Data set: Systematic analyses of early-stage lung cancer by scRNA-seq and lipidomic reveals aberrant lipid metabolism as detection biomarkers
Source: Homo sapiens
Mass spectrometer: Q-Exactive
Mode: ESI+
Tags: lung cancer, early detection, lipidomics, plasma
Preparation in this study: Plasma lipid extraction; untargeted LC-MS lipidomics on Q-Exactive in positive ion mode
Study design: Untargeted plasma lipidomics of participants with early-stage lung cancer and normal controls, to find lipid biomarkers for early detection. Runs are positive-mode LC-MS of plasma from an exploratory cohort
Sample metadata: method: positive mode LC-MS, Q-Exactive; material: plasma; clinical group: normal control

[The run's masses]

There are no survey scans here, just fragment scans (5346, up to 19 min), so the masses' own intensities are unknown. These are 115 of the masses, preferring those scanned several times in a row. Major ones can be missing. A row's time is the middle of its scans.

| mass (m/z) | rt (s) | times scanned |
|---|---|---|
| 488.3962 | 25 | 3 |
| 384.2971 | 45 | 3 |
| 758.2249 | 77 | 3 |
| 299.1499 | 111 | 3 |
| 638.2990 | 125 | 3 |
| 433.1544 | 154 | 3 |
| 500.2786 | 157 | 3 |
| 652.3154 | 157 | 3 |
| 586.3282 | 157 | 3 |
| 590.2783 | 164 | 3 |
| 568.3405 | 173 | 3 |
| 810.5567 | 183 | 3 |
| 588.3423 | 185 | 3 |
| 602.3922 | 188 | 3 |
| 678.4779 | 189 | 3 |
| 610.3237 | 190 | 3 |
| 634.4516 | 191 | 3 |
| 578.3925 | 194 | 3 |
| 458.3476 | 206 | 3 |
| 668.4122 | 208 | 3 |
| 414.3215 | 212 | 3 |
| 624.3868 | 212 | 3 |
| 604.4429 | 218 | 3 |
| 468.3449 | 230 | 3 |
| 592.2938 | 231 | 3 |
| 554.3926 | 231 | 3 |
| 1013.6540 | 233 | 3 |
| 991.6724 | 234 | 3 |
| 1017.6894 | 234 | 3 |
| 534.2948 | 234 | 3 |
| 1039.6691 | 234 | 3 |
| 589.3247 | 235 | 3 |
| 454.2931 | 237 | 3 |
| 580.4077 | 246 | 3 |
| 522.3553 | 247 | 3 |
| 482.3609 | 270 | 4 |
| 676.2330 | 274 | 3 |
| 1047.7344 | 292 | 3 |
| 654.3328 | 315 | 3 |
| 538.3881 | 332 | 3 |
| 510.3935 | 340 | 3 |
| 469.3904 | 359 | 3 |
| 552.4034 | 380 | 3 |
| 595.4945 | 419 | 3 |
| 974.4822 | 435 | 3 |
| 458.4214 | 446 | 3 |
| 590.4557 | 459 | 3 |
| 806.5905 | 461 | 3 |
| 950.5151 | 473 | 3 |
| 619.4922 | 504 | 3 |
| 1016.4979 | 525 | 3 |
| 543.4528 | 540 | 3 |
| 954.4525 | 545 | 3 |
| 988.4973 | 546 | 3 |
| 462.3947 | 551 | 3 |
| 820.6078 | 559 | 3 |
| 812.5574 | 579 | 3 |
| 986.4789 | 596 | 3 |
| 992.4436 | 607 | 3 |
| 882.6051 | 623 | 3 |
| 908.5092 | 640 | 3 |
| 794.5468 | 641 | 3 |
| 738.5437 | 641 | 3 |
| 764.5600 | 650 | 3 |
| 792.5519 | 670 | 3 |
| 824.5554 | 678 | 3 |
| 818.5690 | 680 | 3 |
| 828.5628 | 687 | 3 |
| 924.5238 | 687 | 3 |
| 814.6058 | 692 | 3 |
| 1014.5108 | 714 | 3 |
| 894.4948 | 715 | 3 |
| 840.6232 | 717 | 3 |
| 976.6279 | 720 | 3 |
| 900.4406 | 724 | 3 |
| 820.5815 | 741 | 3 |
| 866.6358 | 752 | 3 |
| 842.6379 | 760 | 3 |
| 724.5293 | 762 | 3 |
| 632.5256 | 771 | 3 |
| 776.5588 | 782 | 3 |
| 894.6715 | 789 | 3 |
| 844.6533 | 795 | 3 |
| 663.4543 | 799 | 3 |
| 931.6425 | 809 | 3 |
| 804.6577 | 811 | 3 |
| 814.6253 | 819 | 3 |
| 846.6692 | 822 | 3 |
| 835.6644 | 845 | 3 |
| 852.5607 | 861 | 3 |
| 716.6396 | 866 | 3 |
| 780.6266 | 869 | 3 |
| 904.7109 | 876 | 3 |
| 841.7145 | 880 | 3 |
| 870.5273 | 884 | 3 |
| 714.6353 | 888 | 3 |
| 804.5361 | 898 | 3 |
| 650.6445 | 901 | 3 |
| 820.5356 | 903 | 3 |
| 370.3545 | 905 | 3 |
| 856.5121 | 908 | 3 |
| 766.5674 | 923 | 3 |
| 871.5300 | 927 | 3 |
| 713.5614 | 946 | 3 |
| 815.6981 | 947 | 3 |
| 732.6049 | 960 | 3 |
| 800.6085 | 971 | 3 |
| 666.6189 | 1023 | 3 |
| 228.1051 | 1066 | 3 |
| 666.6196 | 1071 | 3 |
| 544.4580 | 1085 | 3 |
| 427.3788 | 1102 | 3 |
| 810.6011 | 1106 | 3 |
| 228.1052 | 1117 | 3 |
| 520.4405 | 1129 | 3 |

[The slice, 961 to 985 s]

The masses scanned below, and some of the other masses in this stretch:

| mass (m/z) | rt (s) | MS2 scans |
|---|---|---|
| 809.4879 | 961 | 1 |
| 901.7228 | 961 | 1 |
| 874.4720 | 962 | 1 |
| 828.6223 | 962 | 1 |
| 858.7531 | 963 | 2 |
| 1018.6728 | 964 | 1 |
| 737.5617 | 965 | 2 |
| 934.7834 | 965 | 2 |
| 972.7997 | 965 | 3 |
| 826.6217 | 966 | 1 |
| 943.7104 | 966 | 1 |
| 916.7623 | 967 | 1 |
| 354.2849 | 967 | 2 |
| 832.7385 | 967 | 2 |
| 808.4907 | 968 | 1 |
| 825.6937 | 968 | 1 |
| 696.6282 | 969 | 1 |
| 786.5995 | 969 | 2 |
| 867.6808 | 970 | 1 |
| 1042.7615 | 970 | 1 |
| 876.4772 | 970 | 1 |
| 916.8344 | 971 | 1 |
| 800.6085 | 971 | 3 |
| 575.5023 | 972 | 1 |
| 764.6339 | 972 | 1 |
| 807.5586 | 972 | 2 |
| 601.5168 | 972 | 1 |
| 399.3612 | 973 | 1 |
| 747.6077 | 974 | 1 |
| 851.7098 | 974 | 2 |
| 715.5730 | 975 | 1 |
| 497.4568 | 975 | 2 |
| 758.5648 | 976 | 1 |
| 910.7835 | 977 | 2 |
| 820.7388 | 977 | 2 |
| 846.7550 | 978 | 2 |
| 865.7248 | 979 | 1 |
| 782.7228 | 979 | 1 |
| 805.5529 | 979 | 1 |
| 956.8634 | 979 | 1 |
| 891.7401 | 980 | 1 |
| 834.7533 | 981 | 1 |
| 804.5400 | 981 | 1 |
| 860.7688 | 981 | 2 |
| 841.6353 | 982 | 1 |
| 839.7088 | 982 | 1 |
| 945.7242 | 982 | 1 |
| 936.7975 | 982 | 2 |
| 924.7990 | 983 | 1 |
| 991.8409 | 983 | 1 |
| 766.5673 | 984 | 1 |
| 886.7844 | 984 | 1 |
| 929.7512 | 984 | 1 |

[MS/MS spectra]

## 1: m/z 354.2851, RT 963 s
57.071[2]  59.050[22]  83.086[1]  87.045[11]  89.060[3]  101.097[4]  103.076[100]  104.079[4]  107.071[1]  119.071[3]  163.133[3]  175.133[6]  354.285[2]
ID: Likely formula C17H36O6 ([M+NH4]+, ion C17H40NO6+). Class: Organooxygen compounds.
Chance of each structure for C17H36O6 [M+NH4]+: 42% CCCCOCCOCCOCOCCOCCOCCCC; 58% something else
Peak formulas, by exact mass: m/z 354.285 precursor; m/z 175.133 C9H19O3+; m/z 103.076 C5H11O2+; m/z 87.045 C4H7O2+; m/z 59.050 C3H7O+

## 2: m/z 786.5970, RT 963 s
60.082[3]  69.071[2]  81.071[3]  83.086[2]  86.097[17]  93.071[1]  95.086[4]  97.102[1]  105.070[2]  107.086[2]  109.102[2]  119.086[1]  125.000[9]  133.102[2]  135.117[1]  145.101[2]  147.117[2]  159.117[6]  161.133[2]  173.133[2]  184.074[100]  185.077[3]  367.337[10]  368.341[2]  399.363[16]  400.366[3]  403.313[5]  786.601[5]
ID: [M+H]+ of PC 36:2, C44H84NO8P (rule-based lipid annotation).
Peak formulas, by exact mass: m/z 786.601 precursor; m/z 399.363 C28H47O+; m/z 367.337 C27H43+; m/z 159.117 C12H15+; m/z 125.000 C2H6O4P+; m/z 86.097 C5H12N+

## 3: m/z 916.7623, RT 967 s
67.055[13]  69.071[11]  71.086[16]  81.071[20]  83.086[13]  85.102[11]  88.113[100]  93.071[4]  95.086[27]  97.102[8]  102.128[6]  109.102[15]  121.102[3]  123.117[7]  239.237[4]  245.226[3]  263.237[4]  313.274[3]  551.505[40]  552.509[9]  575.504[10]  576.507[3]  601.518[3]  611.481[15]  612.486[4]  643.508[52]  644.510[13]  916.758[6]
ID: By mass alone: 123.117 C9H15+, 109.102 C8H13+, 102.128 C6H16N+, 97.102 C7H13+, 95.086 C7H11+, 88.113 C5H14N+, 85.102 C6H13+, 83.086 C6H11+, 81.071 C6H9+, 71.086 C5H11+, 69.071 C5H9+, 67.055 C5H7+. Formula: undetermined. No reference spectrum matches.

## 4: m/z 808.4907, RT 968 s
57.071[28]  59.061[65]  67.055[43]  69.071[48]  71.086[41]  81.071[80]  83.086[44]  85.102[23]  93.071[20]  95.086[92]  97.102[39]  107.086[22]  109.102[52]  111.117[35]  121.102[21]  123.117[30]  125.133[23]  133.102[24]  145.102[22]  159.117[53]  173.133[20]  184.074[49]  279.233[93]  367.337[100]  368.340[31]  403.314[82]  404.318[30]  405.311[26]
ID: By mass alone: 159.117 C12H15+, 145.102 C11H13+, 133.102 C10H13+, 125.133 C9H17+, 123.117 C9H15+, 121.102 C9H13+, 111.117 C8H15+, 109.102 C8H13+, 107.086 C8H11+, 97.102 C7H13+, 95.086 C7H11+, 93.071 C7H9+, 85.102 C6H13+, 83.086 C6H11+, 81.071 C6H9+, 71.086 C5H11+, 69.071 C5H9+, 67.055 C5H7+, 59.061 C2H7N2+, 57.071 C4H9+. Formula: undetermined. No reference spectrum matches.

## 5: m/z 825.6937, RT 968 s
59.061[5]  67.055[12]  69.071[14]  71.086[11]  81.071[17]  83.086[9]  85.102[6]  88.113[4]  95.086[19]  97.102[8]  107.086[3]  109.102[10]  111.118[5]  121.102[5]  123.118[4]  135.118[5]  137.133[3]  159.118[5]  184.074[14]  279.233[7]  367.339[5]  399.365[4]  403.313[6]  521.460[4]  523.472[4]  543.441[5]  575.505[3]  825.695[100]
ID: By mass alone: 159.118 C12H15+, 137.133 C10H17+, 135.118 C10H15+, 123.118 C9H15+, 121.102 C9H13+, 111.118 C8H15+, 109.102 C8H13+, 107.086 C8H11+, 97.102 C7H13+, 95.086 C7H11+, 88.113 C5H14N+, 85.102 C6H13+, 83.086 C6H11+, 81.071 C6H9+, 71.086 C5H11+, 69.071 C5H9+, 67.055 C5H7+, 59.061 C2H7N2+. Formula: undetermined. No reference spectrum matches.

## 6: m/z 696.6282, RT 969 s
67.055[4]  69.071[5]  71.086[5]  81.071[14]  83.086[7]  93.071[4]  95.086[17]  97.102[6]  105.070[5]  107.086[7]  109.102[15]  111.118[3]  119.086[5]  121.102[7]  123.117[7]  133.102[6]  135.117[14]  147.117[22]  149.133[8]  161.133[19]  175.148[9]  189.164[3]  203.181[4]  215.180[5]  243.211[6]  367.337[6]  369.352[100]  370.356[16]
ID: Likely formula C46H78O3 ([M+NH4]+, ion C46H82NO3+).
Peak formulas, by exact mass: m/z 369.352 C27H45+; m/z 367.337 C27H43+; m/z 243.211 C18H27+; m/z 215.180 C16H23+; m/z 203.181 C15H23+; m/z 175.148 C13H19+; m/z 161.133 C12H17+; m/z 149.133 C11H17+; m/z 147.117 C11H15+; m/z 135.117 C10H15+; m/z 133.102 C10H13+; m/z 123.117 C9H15+; m/z 121.102 C9H13+; m/z 119.086 C9H11+; m/z 109.102 C8H13+; m/z 107.086 C8H11+; m/z 105.070 C8H9+; m/z 97.102 C7H13+; m/z 95.086 C7H11+; m/z 93.071 C7H9+; m/z 83.086 C6H11+; m/z 81.071 C6H9+; m/z 71.086 C5H11+; m/z 69.071 C5H9+; m/z 67.055 C5H7+

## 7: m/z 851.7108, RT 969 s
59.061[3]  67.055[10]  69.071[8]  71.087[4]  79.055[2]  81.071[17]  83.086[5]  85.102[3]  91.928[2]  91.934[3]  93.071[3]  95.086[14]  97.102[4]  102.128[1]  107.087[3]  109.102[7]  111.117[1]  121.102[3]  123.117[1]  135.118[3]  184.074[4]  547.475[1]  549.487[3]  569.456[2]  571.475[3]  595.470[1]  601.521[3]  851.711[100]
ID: Likely formula C53H96O6 ([M+Na]+, ion C53H96NaO6+). Class: Glycerolipids.
Peak formulas, by exact mass: m/z 851.711 precursor; m/z 595.470 C37H64NaO4+; m/z 135.118 C10H15+; m/z 123.117 C9H15+; m/z 121.102 C9H13+; m/z 111.117 C8H15+; m/z 109.102 C8H13+; m/z 107.087 C8H11+; m/z 97.102 C7H13+; m/z 95.086 C7H11+; m/z 93.071 C7H9+; m/z 85.102 C6H13+; m/z 83.086 C6H11+; m/z 81.071 C6H9+; m/z 79.055 C6H7+; m/z 71.087 C5H11+; m/z 69.071 C5H9+; m/z 67.055 C5H7+

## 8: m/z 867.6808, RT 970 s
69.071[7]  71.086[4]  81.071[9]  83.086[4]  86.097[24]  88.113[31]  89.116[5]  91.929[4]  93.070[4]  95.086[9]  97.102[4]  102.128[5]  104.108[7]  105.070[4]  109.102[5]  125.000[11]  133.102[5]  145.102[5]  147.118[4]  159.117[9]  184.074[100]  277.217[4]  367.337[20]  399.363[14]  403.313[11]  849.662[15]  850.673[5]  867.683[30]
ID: Elutes with scan 7, and the two masses fit one molecule, C53H96O6, as [M+Na]+ there and [M+K]+ here. Without that clue: By mass alone: 159.117 C12H15+, 133.102 C10H13+, 109.102 C8H13+, 104.108 C5H14NO+, 102.128 C6H16N+, 95.086 C7H11+, 88.113 C5H14N+, 86.097 C5H12N+, 81.071 C6H9+, 69.071 C5H9+. Formula: undetermined. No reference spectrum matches.

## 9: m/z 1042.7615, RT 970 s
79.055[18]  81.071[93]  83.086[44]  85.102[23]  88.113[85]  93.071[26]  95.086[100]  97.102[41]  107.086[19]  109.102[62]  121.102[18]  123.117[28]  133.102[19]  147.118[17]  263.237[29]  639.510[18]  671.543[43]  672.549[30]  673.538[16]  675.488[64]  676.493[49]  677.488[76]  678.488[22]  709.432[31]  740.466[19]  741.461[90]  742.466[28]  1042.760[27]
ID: By mass alone: 147.118 C11H15+, 133.102 C10H13+, 123.117 C9H15+, 121.102 C9H13+, 109.102 C8H13+, 107.086 C8H11+, 97.102 C7H13+, 95.086 C7H11+, 93.071 C7H9+, 88.113 C5H14N+, 85.102 C6H13+, 83.086 C6H11+, 81.071 C6H9+, 79.055 C6H7+. Formula: undetermined. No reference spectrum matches.

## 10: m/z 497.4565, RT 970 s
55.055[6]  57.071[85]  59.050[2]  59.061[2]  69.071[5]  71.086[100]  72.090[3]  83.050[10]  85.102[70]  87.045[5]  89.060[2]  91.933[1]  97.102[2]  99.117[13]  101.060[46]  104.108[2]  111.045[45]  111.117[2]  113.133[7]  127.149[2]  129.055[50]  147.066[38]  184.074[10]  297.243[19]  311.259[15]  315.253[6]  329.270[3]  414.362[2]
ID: The ion is C31H61O4+. Class: Fatty Acyls.
Peak formulas, by exact mass: m/z 315.253 C18H35O4+; m/z 311.259 C19H35O3+; m/z 297.243 C18H33O3+; m/z 147.066 C6H11O4+; m/z 129.055 C6H9O3+; m/z 113.133 C8H17+; m/z 111.045 C6H7O2+; m/z 101.060 C5H9O2+; m/z 99.117 C7H15+; m/z 87.045 C4H7O2+; m/z 85.102 C6H13+; m/z 83.050 C5H7O+; m/z 71.086 C5H11+; m/z 69.071 C5H9+; m/z 57.071 C4H9+; m/z 55.055 C4H7+

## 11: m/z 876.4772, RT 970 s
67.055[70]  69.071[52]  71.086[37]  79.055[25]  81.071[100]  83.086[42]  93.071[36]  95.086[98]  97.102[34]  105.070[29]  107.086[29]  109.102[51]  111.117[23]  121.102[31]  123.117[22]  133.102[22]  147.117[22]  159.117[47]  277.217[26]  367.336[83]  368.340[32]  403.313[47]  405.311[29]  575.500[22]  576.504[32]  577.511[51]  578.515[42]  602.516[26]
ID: By mass alone: 133.102 C10H13+, 123.117 C9H15+, 121.102 C9H13+, 111.117 C8H15+, 109.102 C8H13+, 107.086 C8H11+, 105.070 C8H9+, 97.102 C7H13+, 95.086 C7H11+, 93.071 C7H9+, 83.086 C6H11+, 81.071 C6H9+, 79.055 C6H7+, 71.086 C5H11+, 69.071 C5H9+, 67.055 C5H7+. Formula: undetermined. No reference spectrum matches.

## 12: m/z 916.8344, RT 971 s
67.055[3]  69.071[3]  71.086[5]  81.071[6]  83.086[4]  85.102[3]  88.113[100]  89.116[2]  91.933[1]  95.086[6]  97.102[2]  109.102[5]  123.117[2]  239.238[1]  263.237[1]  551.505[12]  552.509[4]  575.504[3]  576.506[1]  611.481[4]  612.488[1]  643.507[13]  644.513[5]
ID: By mass alone: 109.102 C8H13+, 95.086 C7H11+, 88.113 C5H14N+, 81.071 C6H9+. Formula: undetermined. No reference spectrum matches.

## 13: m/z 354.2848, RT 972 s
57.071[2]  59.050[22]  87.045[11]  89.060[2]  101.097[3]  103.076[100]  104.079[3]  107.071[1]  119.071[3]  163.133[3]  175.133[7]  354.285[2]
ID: Likely formula C17H36O6 ([M+NH4]+, ion C17H40NO6+). Class: Organooxygen compounds.
Chance of each structure for C17H36O6 [M+NH4]+: 42% CCCCOCCOCCOCOCCOCCOCCCC; 58% something else
Peak formulas, by exact mass: m/z 354.285 precursor; m/z 175.133 C9H19O3+; m/z 103.076 C5H11O2+; m/z 87.045 C4H7O2+; m/z 59.050 C3H7O+

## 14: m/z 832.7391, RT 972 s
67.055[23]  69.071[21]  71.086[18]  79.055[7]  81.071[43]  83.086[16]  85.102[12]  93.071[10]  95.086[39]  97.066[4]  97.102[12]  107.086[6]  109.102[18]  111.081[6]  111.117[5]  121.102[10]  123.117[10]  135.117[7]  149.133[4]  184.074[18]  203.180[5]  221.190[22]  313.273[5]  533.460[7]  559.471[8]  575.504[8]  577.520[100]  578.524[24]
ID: triacylglycerol; TG 49:3; C52H94O6; [M+NH4]+.
Peak formulas, by exact mass: m/z 577.520 C37H69O4+; m/z 575.504 C37H67O4+; m/z 533.460 C34H61O4+; m/z 313.273 C19H37O3+; m/z 221.190 C15H25O+; m/z 203.180 C15H23+; m/z 135.117 C10H15+; m/z 123.117 C9H15+; m/z 121.102 C9H13+; m/z 111.117 C8H15+; m/z 111.081 C7H11O+; m/z 109.102 C8H13+; m/z 107.086 C8H11+; m/z 97.102 C7H13+; m/z 97.066 C6H9O+; m/z 95.086 C7H11+; m/z 93.071 C7H9+; m/z 85.102 C6H13+; m/z 83.086 C6H11+; m/z 81.071 C6H9+; m/z 79.055 C6H7+; m/z 71.086 C5H11+; m/z 69.071 C5H9+; m/z 67.055 C5H7+

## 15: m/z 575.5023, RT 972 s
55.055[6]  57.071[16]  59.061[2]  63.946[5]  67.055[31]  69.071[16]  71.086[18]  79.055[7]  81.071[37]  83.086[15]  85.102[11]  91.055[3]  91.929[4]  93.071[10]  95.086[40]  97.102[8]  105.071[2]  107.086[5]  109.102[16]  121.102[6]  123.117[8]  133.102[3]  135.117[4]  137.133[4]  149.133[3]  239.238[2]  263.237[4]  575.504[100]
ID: The ion is C37H67O4+. Class: Glycerolipids.
Peak formulas, by exact mass: m/z 575.504 precursor; m/z 263.237 C18H31O+; m/z 239.238 C16H31O+; m/z 149.133 C11H17+; m/z 137.133 C10H17+; m/z 135.117 C10H15+; m/z 133.102 C10H13+; m/z 123.117 C9H15+; m/z 121.102 C9H13+; m/z 109.102 C8H13+; m/z 107.086 C8H11+; m/z 105.071 C8H9+; m/z 97.102 C7H13+; m/z 95.086 C7H11+; m/z 93.071 C7H9+; m/z 91.055 C7H7+; m/z 85.102 C6H13+; m/z 83.086 C6H11+; m/z 81.071 C6H9+; m/z 79.055 C6H7+; m/z 71.086 C5H11+; m/z 69.071 C5H9+; m/z 67.055 C5H7+; m/z 57.071 C4H9+; m/z 55.055 C4H7+

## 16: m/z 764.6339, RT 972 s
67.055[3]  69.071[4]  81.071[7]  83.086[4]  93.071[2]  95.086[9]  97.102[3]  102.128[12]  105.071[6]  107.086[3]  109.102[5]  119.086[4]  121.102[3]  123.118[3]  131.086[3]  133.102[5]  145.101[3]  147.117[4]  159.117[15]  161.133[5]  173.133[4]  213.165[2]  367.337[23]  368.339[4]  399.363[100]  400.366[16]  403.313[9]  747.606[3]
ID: By mass alone: 133.102 C10H13+, 105.071 C8H9+, 102.128 C6H16N+, 95.086 C7H11+, 81.071 C6H9+. Formula: undetermined. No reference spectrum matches.

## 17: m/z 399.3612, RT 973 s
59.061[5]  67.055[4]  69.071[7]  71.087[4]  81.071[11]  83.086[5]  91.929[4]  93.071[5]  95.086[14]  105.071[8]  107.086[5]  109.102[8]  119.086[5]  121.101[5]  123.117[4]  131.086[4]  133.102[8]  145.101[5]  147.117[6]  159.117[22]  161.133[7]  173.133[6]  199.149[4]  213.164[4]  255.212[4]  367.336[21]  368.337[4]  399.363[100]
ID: The ion is C28H47O+. Class: Steroids and steroid derivatives.
Peak formulas, by exact mass: m/z 399.363 precursor; m/z 367.336 C27H43+ loss of CH4O; m/z 255.212 C19H27+; m/z 213.164 C16H21+; m/z 199.149 C15H19+; m/z 173.133 C13H17+; m/z 161.133 C12H17+; m/z 159.117 C12H15+; m/z 147.117 C11H15+; m/z 145.101 C11H13+; m/z 133.102 C10H13+; m/z 131.086 C10H11+; m/z 123.117 C9H15+; m/z 121.101 C9H13+; m/z 119.086 C9H11+; m/z 109.102 C8H13+; m/z 107.086 C8H11+; m/z 105.071 C8H9+; m/z 95.086 C7H11+; m/z 93.071 C7H9+; m/z 83.086 C6H11+; m/z 81.071 C6H9+; m/z 71.087 C5H11+; m/z 69.071 C5H9+; m/z 67.055 C5H7+

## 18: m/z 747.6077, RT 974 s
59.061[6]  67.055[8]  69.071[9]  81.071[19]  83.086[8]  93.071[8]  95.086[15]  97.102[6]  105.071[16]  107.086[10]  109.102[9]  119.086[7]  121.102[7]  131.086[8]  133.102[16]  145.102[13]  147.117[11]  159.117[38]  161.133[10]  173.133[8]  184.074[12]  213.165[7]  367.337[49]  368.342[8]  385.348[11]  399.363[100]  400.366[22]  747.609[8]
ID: By mass alone: 161.133 C12H17+, 159.117 C12H15+, 145.102 C11H13+, 133.102 C10H13+, 131.086 C10H11+, 121.102 C9H13+, 119.086 C9H11+, 109.102 C8H13+, 107.086 C8H11+, 105.071 C8H9+, 97.102 C7H13+, 95.086 C7H11+, 93.071 C7H9+, 83.086 C6H11+, 81.071 C6H9+, 69.071 C5H9+, 67.055 C5H7+, 59.061 C2H7N2+. Ranked ion formulas (unconfirmed): C41H83N2O9+, score 0.16. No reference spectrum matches.

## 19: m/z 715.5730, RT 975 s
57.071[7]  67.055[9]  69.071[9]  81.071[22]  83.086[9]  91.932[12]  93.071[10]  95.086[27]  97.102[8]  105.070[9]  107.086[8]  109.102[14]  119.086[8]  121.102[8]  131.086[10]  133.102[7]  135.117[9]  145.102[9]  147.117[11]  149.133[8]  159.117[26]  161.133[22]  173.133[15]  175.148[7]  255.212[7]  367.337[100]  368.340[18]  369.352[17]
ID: Ranked ion formulas (unconfirmed): C41H79O9+, score 0.70; C40H80N2O6P+, score 0.12. The first would be C41H78O9 as [M+H]+. Under C41H79O9+: assigned product ions: 369.352 C27H45+, 367.337 C27H43+, 255.212 C19H27+, 175.148 C13H19+, 173.133 C13H17+, 161.133 C12H17+, 159.117 C12H15+, 149.133 C11H17+, 147.117 C11H15+, 145.102 C11H13+, 135.117 C10H15+, 133.102 C10H13+, 131.086 C10H11+, 121.102 C9H13+, 119.086 C9H11+, 109.102 C8H13+, 107.086 C8H11+, 105.070 C8H9+, 97.102 C7H13+, 95.086 C7H11+, 93.071 C7H9+, 83.086 C6H11+, 81.071 C6H9+, 69.071 C5H9+, 67.055 C5H7+, 57.071 C4H9+. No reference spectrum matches.

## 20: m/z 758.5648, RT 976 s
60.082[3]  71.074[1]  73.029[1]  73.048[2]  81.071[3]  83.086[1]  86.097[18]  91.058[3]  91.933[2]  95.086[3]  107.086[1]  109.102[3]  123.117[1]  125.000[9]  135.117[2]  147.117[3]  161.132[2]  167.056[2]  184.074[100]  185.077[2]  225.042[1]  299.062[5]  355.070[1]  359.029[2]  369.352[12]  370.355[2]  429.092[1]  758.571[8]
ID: Likely the lipid PC 34:2 (C42H80NO8P, [M+H]+). A better scan would help confirm this.
Peak formulas, by exact mass: m/z 758.571 precursor; m/z 369.352 C27H45+; m/z 125.000 C2H6O4P+; m/z 86.097 C5H12N+

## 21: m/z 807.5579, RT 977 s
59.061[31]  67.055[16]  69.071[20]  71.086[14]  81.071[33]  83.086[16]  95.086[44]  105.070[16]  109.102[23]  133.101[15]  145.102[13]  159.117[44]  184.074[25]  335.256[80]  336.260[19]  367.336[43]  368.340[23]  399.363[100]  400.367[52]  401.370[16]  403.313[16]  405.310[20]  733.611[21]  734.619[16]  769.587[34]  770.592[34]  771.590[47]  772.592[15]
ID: Losses from the precursor: HCl to 771.590. By mass alone: 145.102 C11H13+, 133.101 C10H13+, 109.102 C8H13+, 105.070 C8H9+, 95.086 C7H11+, 83.086 C6H11+, 81.071 C6H9+, 71.086 C5H11+, 69.071 C5H9+, 67.055 C5H7+, 59.061 C2H7N2+. Formula: undetermined. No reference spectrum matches.

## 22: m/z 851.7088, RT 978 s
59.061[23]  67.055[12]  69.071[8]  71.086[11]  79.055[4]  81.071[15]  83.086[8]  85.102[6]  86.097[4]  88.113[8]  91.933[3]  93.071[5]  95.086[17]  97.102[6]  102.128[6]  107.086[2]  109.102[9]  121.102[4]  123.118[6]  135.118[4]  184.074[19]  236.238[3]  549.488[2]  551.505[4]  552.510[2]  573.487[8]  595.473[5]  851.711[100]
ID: By mass alone: 135.118 C10H15+, 123.118 C9H15+, 121.102 C9H13+, 109.102 C8H13+, 107.086 C8H11+, 102.128 C6H16N+, 97.102 C7H13+, 95.086 C7H11+, 93.071 C7H9+, 88.113 C5H14N+, 86.097 C5H12N+, 85.102 C6H13+, 83.086 C6H11+, 81.071 C6H9+, 79.055 C6H7+, 71.086 C5H11+, 69.071 C5H9+, 67.055 C5H7+, 59.061 C2H7N2+. Formula: undetermined. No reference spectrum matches.

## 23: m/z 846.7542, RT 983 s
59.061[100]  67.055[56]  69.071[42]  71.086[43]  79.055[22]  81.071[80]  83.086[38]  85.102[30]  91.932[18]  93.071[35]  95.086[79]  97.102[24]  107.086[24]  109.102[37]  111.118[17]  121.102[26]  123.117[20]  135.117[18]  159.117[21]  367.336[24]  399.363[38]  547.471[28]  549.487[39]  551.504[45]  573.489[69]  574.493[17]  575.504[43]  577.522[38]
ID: This mass peaks at the same time as that of scan 7, and the two masses fit one molecule, C53H96O6, as [M+Na]+ there and [M+NH4]+ here. triacylglycerol; TG 50:3; C53H96O6; [M+NH4]+.
Peak formulas, by exact mass: m/z 577.522 C37H69O4+; m/z 575.504 C37H67O4+; m/z 573.489 C37H65O4+; m/z 551.504 C35H67O4+; m/z 549.487 C35H65O4+; m/z 399.363 C28H47O+; m/z 367.336 C27H43+; m/z 159.117 C12H15+; m/z 135.117 C10H15+; m/z 123.117 C9H15+; m/z 121.102 C9H13+; m/z 111.118 C8H15+; m/z 109.102 C8H13+; m/z 107.086 C8H11+; m/z 97.102 C7H13+; m/z 95.086 C7H11+; m/z 93.071 C7H9+; m/z 85.102 C6H13+; m/z 83.086 C6H11+; m/z 81.071 C6H9+; m/z 79.055 C6H7+; m/z 71.086 C5H11+; m/z 69.071 C5H9+; m/z 67.055 C5H7+

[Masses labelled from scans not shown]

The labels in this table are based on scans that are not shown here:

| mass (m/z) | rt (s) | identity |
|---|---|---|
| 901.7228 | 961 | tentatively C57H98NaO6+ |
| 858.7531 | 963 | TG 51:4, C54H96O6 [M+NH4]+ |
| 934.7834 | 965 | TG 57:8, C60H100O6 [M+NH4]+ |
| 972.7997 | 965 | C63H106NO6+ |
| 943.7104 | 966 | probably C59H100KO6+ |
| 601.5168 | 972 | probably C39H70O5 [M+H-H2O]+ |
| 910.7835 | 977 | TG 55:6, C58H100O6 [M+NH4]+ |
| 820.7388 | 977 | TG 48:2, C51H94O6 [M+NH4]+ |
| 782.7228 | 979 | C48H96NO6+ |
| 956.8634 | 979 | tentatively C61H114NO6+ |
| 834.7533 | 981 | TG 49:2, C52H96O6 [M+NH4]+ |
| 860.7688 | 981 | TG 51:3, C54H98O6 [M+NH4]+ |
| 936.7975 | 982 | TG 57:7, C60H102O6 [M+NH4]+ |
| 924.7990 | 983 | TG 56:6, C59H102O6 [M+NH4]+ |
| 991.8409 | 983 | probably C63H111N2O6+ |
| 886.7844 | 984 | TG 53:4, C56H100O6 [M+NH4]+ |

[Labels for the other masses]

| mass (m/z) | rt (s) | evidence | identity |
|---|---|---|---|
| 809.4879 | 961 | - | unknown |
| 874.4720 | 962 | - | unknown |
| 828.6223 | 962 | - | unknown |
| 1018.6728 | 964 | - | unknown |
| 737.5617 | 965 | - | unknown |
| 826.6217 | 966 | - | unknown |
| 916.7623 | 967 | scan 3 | unknown |
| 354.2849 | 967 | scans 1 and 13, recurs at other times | probably C17H36O6 [M+NH4]+ (perhaps background, or a peak's tail) |
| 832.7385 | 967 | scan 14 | TG 49:3, C52H94O6 [M+NH4]+ |
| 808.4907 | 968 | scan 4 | unknown |
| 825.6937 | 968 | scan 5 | unknown |
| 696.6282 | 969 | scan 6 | probably C46H78O3 [M+NH4]+ |
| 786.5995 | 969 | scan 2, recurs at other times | PC 36:2, C44H84NO8P [M+H]+ (perhaps background, or a peak's tail) |
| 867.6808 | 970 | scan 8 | unknown |
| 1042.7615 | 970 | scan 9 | unknown |
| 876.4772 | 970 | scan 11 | unknown |
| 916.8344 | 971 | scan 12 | unknown |
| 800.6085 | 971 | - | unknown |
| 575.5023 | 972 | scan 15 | C37H67O4+ |
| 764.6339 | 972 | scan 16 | unknown |
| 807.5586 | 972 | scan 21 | unknown |
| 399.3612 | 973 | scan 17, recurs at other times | C28H47O+ (perhaps background, or a peak's tail) |
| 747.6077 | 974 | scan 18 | unknown |
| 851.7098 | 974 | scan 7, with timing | probably [M+Na]+ of the molecule that gives 846.7550 (TG 50:3) |
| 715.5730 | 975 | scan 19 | unknown |
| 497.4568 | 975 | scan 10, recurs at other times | C31H61O4+ (perhaps background, or a peak's tail) |
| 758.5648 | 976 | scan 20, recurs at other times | likely PC 34:2, C42H80NO8P [M+H]+ (perhaps background, or a peak's tail) |
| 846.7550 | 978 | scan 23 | TG 50:3, C53H96O6 [M+NH4]+ |
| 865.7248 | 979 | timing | probably [M+Na]+ of the molecule that gives 860.7688 (TG 51:3) |
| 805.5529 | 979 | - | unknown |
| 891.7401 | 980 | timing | probably [M+Na]+ of the molecule that gives 886.7844 (TG 53:4) |
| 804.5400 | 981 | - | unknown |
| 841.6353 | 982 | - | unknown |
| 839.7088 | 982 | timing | probably [M+Na]+ of the molecule that gives 834.7533 (TG 49:2) |
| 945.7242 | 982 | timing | probably [M+K]+ of the molecule that gives 924.7990 (TG 56:6) |
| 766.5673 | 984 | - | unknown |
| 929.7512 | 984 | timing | probably [M+Na]+ of the molecule that gives 924.7990 (TG 56:6) |

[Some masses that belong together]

- At 978 s, 2 masses probably come from one molecule, TG 50:3 (C53H96O6): 846.7550 [M+NH4]+ and 851.7098 [M+Na]+.
- At 981 s, 2 masses probably come from one molecule, TG 49:2 (C52H96O6): 834.7533 [M+NH4]+ and 839.7088 [M+Na]+.
- At 981 s, 2 masses probably come from one molecule, TG 51:3 (C54H98O6): 860.7688 [M+NH4]+ and 865.7248 [M+Na]+.
- At 983 s, 3 masses probably come from one molecule, TG 56:6 (C59H102O6): 924.7990 [M+NH4]+, 929.7512 [M+Na]+ and 945.7242 [M+K]+.
- At 984 s, 2 masses probably come from one molecule, TG 53:4 (C56H100O6): 886.7844 [M+NH4]+ and 891.7401 [M+Na]+.